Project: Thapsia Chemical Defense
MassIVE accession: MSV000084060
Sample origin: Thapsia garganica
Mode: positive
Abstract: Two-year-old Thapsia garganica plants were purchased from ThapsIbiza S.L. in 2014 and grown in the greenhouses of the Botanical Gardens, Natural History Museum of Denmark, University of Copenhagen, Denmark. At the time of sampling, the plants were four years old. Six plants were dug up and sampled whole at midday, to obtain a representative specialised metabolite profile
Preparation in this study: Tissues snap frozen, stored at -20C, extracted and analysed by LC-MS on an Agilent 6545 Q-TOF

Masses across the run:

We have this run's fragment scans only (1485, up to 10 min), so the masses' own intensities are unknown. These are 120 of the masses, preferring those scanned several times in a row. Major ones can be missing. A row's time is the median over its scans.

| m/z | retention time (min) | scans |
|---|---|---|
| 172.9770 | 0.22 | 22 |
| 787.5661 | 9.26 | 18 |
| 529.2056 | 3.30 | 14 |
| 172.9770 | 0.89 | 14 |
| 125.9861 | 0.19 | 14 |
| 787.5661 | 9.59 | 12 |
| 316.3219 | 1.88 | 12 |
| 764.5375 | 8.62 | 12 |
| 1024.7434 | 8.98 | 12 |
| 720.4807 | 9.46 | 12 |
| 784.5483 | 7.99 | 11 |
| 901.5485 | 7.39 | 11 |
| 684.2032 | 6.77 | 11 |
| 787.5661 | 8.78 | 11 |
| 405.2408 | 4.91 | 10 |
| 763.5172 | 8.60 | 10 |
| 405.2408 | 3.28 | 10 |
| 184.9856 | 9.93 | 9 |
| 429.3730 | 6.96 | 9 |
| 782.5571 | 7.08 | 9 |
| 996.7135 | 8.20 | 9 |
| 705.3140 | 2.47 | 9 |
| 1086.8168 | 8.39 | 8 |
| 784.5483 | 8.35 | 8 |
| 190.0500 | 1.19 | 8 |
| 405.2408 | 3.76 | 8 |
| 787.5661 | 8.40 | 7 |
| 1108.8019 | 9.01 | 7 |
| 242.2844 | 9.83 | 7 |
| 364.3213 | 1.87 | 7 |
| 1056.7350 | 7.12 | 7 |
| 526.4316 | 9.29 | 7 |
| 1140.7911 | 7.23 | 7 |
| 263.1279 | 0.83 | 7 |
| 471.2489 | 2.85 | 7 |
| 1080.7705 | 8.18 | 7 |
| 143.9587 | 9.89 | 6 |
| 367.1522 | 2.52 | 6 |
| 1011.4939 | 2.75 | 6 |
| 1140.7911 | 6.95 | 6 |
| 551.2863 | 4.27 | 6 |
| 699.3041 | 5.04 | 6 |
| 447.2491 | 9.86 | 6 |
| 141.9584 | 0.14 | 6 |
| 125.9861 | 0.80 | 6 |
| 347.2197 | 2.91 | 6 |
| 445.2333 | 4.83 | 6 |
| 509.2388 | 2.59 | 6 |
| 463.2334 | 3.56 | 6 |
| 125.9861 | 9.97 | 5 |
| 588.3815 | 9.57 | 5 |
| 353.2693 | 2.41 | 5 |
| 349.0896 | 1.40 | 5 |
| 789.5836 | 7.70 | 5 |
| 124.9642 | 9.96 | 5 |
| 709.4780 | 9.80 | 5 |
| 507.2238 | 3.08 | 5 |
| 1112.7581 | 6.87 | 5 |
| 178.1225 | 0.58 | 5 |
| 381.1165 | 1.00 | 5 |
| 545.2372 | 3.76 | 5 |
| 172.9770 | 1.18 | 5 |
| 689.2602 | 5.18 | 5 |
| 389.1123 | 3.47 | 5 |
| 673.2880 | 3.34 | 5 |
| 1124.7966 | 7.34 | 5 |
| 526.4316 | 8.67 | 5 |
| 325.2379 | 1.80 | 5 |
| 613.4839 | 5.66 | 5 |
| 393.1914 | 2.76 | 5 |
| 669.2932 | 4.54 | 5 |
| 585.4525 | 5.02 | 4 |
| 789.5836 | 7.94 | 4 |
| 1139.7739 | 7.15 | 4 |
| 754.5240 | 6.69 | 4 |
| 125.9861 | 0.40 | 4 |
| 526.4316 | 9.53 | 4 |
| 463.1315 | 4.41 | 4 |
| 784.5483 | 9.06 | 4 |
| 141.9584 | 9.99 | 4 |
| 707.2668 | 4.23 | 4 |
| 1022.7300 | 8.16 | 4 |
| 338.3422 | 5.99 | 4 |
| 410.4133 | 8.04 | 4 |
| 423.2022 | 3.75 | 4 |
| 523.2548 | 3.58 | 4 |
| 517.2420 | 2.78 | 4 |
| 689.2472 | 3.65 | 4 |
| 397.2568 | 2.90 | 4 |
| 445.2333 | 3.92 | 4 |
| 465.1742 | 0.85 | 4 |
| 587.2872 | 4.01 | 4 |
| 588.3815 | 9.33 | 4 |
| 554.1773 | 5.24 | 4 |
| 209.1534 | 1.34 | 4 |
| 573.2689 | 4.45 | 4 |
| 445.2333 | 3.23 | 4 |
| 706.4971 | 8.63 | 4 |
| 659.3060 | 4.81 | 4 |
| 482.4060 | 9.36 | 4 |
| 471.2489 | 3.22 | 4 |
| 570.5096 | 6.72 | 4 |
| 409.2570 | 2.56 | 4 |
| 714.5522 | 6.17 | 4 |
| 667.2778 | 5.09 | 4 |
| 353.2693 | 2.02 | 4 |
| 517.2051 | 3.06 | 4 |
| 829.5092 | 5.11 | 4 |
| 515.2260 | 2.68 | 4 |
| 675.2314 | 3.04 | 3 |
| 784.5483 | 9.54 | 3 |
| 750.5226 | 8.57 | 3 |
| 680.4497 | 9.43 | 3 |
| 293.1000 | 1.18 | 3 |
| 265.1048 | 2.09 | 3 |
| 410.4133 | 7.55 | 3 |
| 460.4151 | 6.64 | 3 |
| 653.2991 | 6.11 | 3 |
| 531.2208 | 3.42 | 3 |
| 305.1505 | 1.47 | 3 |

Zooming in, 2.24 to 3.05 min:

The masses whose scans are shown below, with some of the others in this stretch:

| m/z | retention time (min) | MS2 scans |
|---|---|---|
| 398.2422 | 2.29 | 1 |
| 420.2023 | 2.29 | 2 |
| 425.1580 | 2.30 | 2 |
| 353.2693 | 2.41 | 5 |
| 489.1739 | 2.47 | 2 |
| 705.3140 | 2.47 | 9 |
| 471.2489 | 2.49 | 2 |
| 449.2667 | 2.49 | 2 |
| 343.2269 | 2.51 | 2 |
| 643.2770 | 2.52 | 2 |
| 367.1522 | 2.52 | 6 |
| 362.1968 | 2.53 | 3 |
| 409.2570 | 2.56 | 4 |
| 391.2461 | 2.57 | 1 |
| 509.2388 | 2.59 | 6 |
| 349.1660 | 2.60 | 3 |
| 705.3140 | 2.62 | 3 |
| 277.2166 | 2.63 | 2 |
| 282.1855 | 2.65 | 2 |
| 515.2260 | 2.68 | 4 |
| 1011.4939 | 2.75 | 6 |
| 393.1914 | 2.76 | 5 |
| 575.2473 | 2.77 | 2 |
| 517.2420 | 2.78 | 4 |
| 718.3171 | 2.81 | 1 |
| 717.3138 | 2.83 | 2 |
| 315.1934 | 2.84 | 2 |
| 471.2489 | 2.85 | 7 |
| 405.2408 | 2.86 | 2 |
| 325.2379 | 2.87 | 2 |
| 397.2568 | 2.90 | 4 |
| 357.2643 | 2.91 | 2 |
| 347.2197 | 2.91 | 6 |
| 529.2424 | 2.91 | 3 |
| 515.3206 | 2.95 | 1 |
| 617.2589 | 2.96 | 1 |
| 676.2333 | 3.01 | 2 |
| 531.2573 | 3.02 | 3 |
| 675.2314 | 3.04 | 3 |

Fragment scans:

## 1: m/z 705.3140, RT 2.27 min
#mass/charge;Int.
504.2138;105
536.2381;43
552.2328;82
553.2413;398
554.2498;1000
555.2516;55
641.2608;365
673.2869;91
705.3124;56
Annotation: Ranked ion formulas (unconfirmed): C38H49N4O5S2+, score 0.23.

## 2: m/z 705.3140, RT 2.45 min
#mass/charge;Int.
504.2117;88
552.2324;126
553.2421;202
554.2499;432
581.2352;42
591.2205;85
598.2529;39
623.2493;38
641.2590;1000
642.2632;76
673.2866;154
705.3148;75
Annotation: Ranked ion formulas (unconfirmed): C38H49N4O5S2+, score 0.23. Neutral losses: CH4O to 673.2866.

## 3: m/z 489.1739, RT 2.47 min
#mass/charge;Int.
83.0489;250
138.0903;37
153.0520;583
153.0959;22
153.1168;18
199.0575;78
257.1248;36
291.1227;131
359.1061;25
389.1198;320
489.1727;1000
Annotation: [M+Na]+ of C23H30O10; a weak lead is CC=C(C)C(=O)OC(c1cc(OC)c2c(c1)OCO2)C(C)OC(=O)C(C)(O)C(C)OC(C)=O or something close to it.
Chance of each structure for C23H30O10 [M+Na]+:
- CC=C(C)C(=O)OC(c1cc(OC)c2c(c1)OCO2)C(C)OC(=O)C(C)(O)C(C)OC(C)=O (0.42)
- something else (0.58)
Fragment ions:
- m/z 83.0489 C5H7O+
- m/z 153.0520 C6H10NaO3+
- m/z 199.0575 C7H12NaO5+
- m/z 291.1227 C16H19O5+
- m/z 489.1727 precursor

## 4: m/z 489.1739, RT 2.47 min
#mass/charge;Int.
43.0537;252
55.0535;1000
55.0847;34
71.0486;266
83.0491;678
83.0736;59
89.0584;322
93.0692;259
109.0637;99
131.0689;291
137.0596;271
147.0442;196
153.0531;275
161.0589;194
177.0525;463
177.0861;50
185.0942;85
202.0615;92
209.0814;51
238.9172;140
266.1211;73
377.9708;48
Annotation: Likely formula C23H30O10 ([M+Na]+, ion C23H30NaO10+). This scan alone may not settle the call.
Chance of each structure for C23H30O10 [M+Na]+:
- CC=C(C)C(=O)OC(c1cc(OC)c2c(c1)OCO2)C(C)OC(=O)C(C)(O)C(C)OC(C)=O (0.38)
- something else (0.62)
Fragment ions:
- m/z 43.0537 C3H7+
- m/z 55.0535 C4H7+
- m/z 71.0486 C4H7O+
- m/z 83.0491 C5H7O+
- m/z 89.0584 C4H9O2+
- m/z 93.0692 C7H9+
- m/z 109.0637 C7H9O+
- m/z 131.0689 C6H11O3+
- m/z 137.0596 C8H9O2+
- m/z 147.0442 C9H7O2+
- m/z 153.0531 C8H9O3+
- m/z 161.0589 C10H9O2+
- m/z 177.0525 C8H10NaO3+
- m/z 209.0814 C11H13O4+

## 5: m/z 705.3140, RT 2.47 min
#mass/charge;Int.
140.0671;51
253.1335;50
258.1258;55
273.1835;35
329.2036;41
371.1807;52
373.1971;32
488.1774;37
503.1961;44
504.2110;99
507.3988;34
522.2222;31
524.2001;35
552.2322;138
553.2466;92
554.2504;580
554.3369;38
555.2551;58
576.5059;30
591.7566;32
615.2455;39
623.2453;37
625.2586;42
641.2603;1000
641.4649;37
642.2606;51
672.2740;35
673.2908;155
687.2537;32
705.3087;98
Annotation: Ranked ion formulas (unconfirmed): C38H49N4O5S2+, score 0.20.

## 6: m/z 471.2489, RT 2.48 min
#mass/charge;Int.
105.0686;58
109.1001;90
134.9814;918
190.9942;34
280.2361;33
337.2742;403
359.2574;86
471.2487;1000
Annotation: [M+Na]+ of C22H41O7P; a weak lead is CCCCCC=CCC=CCCCCCCCC(=O)OCC(O)COP(=O)(O)OC or something close to it. Likely class: Glycerophospholipids.
Chance of each structure for C22H41O7P [M+Na]+:
- CCCCCC=CCC=CCCCCCCCC(=O)OCC(O)COP(=O)(O)OC (0.24)
- CCCCCC=CCC=CCCCCCCCC(=O)OC(CO)COP(=O)(O)OC (in silico) (0.06)
- something else (0.70)
Fragment ions:
- m/z 105.0686 C8H9+
- m/z 109.1001 C8H13+
- m/z 134.9814 CH5NaO4P+
- m/z 337.2742 C21H37O3+
- m/z 471.2487 precursor

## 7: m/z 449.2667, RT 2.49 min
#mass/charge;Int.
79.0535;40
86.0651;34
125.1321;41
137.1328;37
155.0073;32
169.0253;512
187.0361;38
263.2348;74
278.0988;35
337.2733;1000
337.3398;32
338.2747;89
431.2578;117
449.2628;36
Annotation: Comes out with scan 6, and together they fit one molecule, C22H41O7P, as [M+Na]+ there and [M+H]+ here. [M+H]+ of C22H41O7P; a weak lead is CCCCCC=CCC=CCCCCCCCC(=O)OCC(O)COP(=O)(O)OC or something close to it. Likely class: Glycerophospholipids.
Chance of each structure for C22H41O7P [M+H]+:
- CCCCCC=CCC=CCCCCCCCC(=O)OCC(O)COP(=O)(O)OC (0.43)
- CCCCCC=CCC=CCCCCCCCC(=O)OC(CO)COP(=O)(O)OC (in silico) (0.05)
- something else (0.52)
Fragment ions:
- m/z 125.1321 C9H17+
- m/z 169.0253 C4H10O5P+
- m/z 263.2348 C18H31O+
- m/z 337.2733 C21H37O3+
- m/z 449.2628 precursor

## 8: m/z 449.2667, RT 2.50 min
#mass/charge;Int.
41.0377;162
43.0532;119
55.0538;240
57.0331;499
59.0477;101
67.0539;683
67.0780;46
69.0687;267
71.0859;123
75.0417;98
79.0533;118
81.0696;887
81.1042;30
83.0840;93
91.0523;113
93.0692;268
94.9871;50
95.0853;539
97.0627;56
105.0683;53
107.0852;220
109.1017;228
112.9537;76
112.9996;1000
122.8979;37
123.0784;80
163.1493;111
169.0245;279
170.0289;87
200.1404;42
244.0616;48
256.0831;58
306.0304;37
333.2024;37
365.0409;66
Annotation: Comes out with scan 6, and together they fit one molecule, C22H41O7P, as [M+Na]+ there and [M+H]+ here. [M+H]+ of C22H41O7P; a weak lead is CCCCCC=CCC=CCCCCCCCC(=O)OCC(O)COP(=O)(O)OC or something close to it. Likely class: Glycerophospholipids.
Chance of each structure for C22H41O7P [M+H]+:
- CCCCCC=CCC=CCCCCCCCC(=O)OCC(O)COP(=O)(O)OC (0.45)
- something else (0.55)
Fragment ions:
- m/z 41.0377 C3H5+
- m/z 43.0532 C3H7+
- m/z 55.0538 C4H7+
- m/z 57.0331 C3H5O+
- m/z 67.0539 C5H7+
- m/z 69.0687 C5H9+
- m/z 71.0859 C5H11+
- m/z 79.0533 C6H7+
- m/z 81.0696 C6H9+
- m/z 93.0692 C7H9+
- m/z 95.0853 C7H11+
- m/z 107.0852 C8H11+
- m/z 109.1017 C8H13+
- m/z 112.9996 CH6O4P+
- m/z 169.0245 C4H10O5P+

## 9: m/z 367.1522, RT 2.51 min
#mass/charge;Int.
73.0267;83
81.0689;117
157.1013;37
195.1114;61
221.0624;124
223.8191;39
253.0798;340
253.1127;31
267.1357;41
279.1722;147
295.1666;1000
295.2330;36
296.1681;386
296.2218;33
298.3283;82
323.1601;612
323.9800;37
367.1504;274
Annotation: Ion formula probably C20H24NaO5+.
Fragment ions:
- m/z 81.0689 C6H9+
- m/z 323.1601 C19H24NaO3+ loss of CO2
- m/z 367.1504 precursor

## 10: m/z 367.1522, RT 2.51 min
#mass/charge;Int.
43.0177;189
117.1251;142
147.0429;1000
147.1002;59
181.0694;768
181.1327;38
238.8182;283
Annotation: Composition C20H24NaO5+; not identified further. This ion alone may not settle the call. Some main peaks are unassigned, so the spectrum may be mixed.

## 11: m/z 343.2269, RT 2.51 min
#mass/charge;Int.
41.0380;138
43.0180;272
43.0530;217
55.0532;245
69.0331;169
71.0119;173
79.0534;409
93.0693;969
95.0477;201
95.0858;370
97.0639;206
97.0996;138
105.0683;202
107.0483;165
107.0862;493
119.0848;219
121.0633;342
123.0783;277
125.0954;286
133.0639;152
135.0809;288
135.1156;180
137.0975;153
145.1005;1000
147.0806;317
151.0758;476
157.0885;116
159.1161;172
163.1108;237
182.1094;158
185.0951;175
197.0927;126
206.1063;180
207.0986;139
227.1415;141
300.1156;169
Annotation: Likely formula C22H30O3 ([M+H]+, ion C22H31O3+).
Chance of each structure for C22H30O3 [M+H]+:
- 6alpha-Methylpregn-4-ene-3,11,20-trione, CC(=O)C1CCC2C3CC(C)C4=CC(=O)CCC4(C)C3C(=O)CC12C (0.19)
- 2alpha-Methylpregn-4-ene-3,11,20-trione, CC(=O)C1CCC2C3CCC4=CC(=O)C(C)CC4(C)C3C(=O)CC12C (0.04)
- CC(=O)C1=C(C)CC2C3CCC4CC(=O)CCC4(C)C3C(=O)CC12C (0.03)
- CC(=O)C1CCC2C3CCC4=CC(=O)CCC4(C)C3(C)C(=O)CC12C (0.03)
- something else (0.71)
Fragment ions:
- m/z 41.0380 C3H5+
- m/z 43.0180 C2H3O+
- m/z 43.0530 C3H7+
- m/z 55.0532 C4H7+
- m/z 69.0331 C4H5O+
- m/z 71.0119 C3H3O2+
- m/z 79.0534 C6H7+
- m/z 93.0693 C7H9+
- m/z 95.0477 C6H7O+
- m/z 95.0858 C7H11+
- m/z 97.0639 C6H9O+
- m/z 107.0483 C7H7O+
- m/z 107.0862 C8H11+
- m/z 119.0848 C9H11+
- m/z 121.0633 C8H9O+
- m/z 125.0954 C8H13O+
- m/z 133.0639 C9H9O+
- m/z 135.0809 C9H11O+
- m/z 135.1156 C10H15+
- m/z 145.1005 C11H13+
- m/z 147.0806 C10H11O+
- m/z 151.0758 C9H11O2+
- m/z 159.1161 C12H15+
- m/z 163.1108 C11H15O+
- m/z 182.1094 C14H14+•
- m/z 185.0951 C13H13O+
- m/z 227.1415 C16H19O+

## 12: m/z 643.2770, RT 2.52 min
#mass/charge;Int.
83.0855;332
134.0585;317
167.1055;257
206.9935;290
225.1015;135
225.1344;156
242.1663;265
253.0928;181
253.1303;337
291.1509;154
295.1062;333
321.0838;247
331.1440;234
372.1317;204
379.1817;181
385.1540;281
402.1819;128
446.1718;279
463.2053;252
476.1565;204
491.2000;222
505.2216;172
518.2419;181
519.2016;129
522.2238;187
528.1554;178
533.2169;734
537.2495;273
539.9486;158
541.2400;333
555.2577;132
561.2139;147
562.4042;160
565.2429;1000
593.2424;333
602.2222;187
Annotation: Likely formula C35H38N4O8 ([M+H]+, ion C35H39N4O8+). This scan alone may not settle the call.
Fragment ions:
- m/z 83.0855 C6H11+
- m/z 167.1055 C10H15O2+
- m/z 225.1015 C14H13N2O+
- m/z 225.1344 C10H17N4O2+
- m/z 242.1663 C17H22O+•
- m/z 295.1062 C17H15N2O3+
- m/z 331.1440 C21H19N2O2+
- m/z 372.1317 C22H18N3O3+
- m/z 385.1540 C24H21N2O3+
- m/z 463.2053 C23H31N2O8+
- m/z 476.1565 C26H24N2O7+•
- m/z 518.2419 C33H32N3O3+
- m/z 519.2016 C30H31O8+
- m/z 555.2577 C32H35N4O5+ loss of C3H4O3
- m/z 561.2139 C33H29N4O5+
- m/z 565.2429 C33H33N4O5+ loss of C2H6O3

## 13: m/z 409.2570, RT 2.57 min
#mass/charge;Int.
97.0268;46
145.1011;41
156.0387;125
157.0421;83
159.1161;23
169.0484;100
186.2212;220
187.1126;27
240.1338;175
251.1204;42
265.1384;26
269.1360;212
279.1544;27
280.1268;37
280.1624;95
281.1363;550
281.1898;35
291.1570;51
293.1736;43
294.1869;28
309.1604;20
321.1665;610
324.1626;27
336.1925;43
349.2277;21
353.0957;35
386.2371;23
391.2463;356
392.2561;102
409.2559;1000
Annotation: Ion formula probably C21H38NaO6+.
Fragment ions:
- m/z 97.0268 C3H6NaO2+
- m/z 145.1011 C11H13+
- m/z 169.0484 C8H9O4+
- m/z 265.1384 C13H22NaO4+
- m/z 279.1544 C14H24NaO4+
- m/z 281.1363 C13H22NaO5+
- m/z 281.1898 C20H25O+
- m/z 291.1570 C15H24NaO4+
- m/z 293.1736 C15H26NaO4+
- m/z 321.1665 C16H26NaO5+ loss of C5H12O
- m/z 391.2463 C21H36NaO5+ loss of H2O
- m/z 409.2559 precursor

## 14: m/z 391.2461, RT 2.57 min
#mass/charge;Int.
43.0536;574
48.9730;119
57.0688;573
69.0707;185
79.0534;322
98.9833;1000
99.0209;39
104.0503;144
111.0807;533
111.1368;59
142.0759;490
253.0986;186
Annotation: Ranked ion formulas (unconfirmed): C21H36NaO5+, score 0.08. Low-mass fragments fit 111.0807 C7H11O+, 104.0503 C7H6N+, 69.0707 C5H9+, 57.0688 C4H9+, 43.0536 C3H7+.

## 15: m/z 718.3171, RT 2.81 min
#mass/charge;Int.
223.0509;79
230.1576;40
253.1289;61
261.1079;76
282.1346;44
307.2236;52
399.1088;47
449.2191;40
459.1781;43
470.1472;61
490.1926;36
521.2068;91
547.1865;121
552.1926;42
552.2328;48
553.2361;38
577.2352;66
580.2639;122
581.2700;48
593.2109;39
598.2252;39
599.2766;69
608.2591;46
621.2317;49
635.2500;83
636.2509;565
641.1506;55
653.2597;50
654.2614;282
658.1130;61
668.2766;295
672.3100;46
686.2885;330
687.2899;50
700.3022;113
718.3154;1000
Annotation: Neutral losses: H2O to 700.3022, CH4O to 686.2885.

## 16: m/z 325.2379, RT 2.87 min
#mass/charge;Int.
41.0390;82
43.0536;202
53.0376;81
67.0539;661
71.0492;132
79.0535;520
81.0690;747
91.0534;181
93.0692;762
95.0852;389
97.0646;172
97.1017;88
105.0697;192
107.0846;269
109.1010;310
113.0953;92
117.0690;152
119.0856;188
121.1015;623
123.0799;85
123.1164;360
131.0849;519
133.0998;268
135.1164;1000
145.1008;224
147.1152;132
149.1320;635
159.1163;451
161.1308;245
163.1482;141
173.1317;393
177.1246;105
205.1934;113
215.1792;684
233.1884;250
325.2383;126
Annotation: Likely the lipid MG 16:3 (C19H32O4, [M+H]+).
Fragment ions:
- m/z 41.0390 C3H5+
- m/z 43.0536 C3H7+
- m/z 53.0376 C4H5+
- m/z 67.0539 C5H7+
- m/z 71.0492 C4H7O+
- m/z 79.0535 C6H7+
- m/z 81.0690 C6H9+
- m/z 91.0534 C7H7+
- m/z 93.0692 C7H9+
- m/z 95.0852 C7H11+
- m/z 97.0646 C6H9O+
- m/z 97.1017 C7H13+
- m/z 105.0697 C8H9+
- m/z 107.0846 C8H11+
- m/z 109.1010 C8H13+
- m/z 113.0953 C7H13O+
- m/z 117.0690 C9H9+
- m/z 119.0856 C9H11+
- m/z 121.1015 C9H13+
- m/z 123.0799 C8H11O+
- m/z 123.1164 C9H15+
- m/z 131.0849 C10H11+
- m/z 133.0998 C10H13+
- m/z 135.1164 C10H15+
- m/z 145.1008 C11H13+
- m/z 147.1152 C11H15+
- m/z 149.1320 C11H17+
- m/z 159.1163 C12H15+
- m/z 163.1482 C12H19+
- m/z 173.1317 C13H17+
- m/z 205.1934 C15H25+
- m/z 215.1792 C16H23+
- m/z 233.1884 C16H25O+ loss of C3H8O3
- m/z 325.2383 precursor

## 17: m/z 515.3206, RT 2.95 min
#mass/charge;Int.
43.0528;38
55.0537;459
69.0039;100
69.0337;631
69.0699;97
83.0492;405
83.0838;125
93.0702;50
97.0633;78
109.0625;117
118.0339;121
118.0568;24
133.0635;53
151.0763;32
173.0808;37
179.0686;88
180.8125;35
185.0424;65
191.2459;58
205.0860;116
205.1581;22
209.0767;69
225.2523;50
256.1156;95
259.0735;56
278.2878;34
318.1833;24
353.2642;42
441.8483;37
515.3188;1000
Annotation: Low-mass fragments fit 93.0702 C7H9+, 69.0699 C5H9+, 55.0537 C4H7+.

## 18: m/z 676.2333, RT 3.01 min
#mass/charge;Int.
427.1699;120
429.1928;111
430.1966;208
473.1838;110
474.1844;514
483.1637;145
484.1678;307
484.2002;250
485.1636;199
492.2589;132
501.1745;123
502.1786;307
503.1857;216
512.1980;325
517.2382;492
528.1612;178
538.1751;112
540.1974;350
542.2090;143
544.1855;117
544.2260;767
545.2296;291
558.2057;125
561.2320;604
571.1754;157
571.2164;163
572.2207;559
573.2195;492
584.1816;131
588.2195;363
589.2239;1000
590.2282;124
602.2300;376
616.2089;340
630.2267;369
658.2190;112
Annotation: Ranked ion formulas (unconfirmed): C31H38N3O14+, score 0.15; C35H38N3O9S+, score 0.09. Neutral losses: H2O to 658.2190, CH2O2 to 630.2267, C2H4O2 to 616.2089, C2H2O3 to 602.2300.

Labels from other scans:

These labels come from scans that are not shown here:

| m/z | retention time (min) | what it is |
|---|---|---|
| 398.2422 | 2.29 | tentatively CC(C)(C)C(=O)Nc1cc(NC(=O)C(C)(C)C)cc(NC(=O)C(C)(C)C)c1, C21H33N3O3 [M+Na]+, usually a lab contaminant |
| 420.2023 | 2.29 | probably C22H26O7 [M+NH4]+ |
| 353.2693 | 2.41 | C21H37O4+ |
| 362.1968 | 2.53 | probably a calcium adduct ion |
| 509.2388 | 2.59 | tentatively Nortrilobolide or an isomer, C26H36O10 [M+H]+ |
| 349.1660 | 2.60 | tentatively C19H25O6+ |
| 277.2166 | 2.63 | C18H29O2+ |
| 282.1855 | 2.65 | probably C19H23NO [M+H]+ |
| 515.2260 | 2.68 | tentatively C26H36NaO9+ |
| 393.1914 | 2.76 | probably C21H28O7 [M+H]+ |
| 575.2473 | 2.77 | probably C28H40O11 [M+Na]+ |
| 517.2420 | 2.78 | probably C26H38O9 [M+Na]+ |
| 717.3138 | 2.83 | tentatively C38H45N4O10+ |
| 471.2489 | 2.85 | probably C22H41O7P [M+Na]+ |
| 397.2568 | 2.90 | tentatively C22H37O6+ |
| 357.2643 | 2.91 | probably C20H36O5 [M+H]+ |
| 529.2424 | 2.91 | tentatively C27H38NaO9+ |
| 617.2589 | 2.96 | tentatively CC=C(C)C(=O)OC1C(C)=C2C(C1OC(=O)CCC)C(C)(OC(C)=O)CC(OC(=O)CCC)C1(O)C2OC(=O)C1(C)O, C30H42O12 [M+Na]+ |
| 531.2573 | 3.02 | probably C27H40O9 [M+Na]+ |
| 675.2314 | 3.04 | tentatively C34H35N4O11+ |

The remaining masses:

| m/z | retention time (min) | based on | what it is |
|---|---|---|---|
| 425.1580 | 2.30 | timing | probably [M+Na]+ of the molecule that gives 420.2023 (C22H26O7) |
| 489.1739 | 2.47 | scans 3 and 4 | tentatively CC=C(C)C(=O)OC(c1cc(OC)c2c(c1)OCO2)C(C)OC(=O)C(C)(O)C(C)OC(C)=O or an isomer, C23H30O10 [M+Na]+ |
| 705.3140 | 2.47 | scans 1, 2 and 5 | not assigned |
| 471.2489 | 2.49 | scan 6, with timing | probably [M+Na]+ of the molecule that gives 449.2667 (tentatively CCCCCC=CCC=CCCCCCCCC(=O)OCC(O)COP(=O)(O)OC or an isomer) |
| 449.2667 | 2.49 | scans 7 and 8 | tentatively CCCCCC=CCC=CCCCCCCCC(=O)OCC(O)COP(=O)(O)OC or an isomer, C22H41O7P [M+H]+ |
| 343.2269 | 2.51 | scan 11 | probably C22H30O3 [M+H]+ |
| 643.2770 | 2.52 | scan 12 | probably C35H38N4O8 [M+H]+ |
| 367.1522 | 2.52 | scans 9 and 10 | tentatively C20H24NaO5+ |
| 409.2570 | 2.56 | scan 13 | tentatively C21H38NaO6+ |
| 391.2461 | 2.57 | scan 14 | not assigned |
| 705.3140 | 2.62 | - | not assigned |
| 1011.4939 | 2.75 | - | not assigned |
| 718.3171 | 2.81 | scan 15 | not assigned |
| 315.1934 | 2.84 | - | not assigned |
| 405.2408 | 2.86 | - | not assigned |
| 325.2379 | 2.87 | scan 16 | likely MG 16:3, C19H32O4 [M+H]+ |
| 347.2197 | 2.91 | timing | probably [M+Na]+ of the molecule that gives 325.2379 (likely MG 16:3) |
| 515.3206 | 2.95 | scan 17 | not assigned |
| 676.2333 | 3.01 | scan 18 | not assigned |

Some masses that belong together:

- At 2.29 min, 2 masses probably come from one molecule, C22H26O7: 420.2023 [M+NH4]+ and 425.1580 [M+Na]+.
- At 2.49 min, 2 masses probably come from one molecule, tentatively CCCCCC=CCC=CCCCCCCCC(=O)OCC(O)COP(=O)(O)OC or an isomer (C22H41O7P): 449.2667 [M+H]+ and 471.2489 [M+Na]+.
- At 2.87 min, 2 masses probably come from one molecule, likely MG 16:3 (C19H32O4): 325.2379 [M+H]+ and 347.2197 [M+Na]+.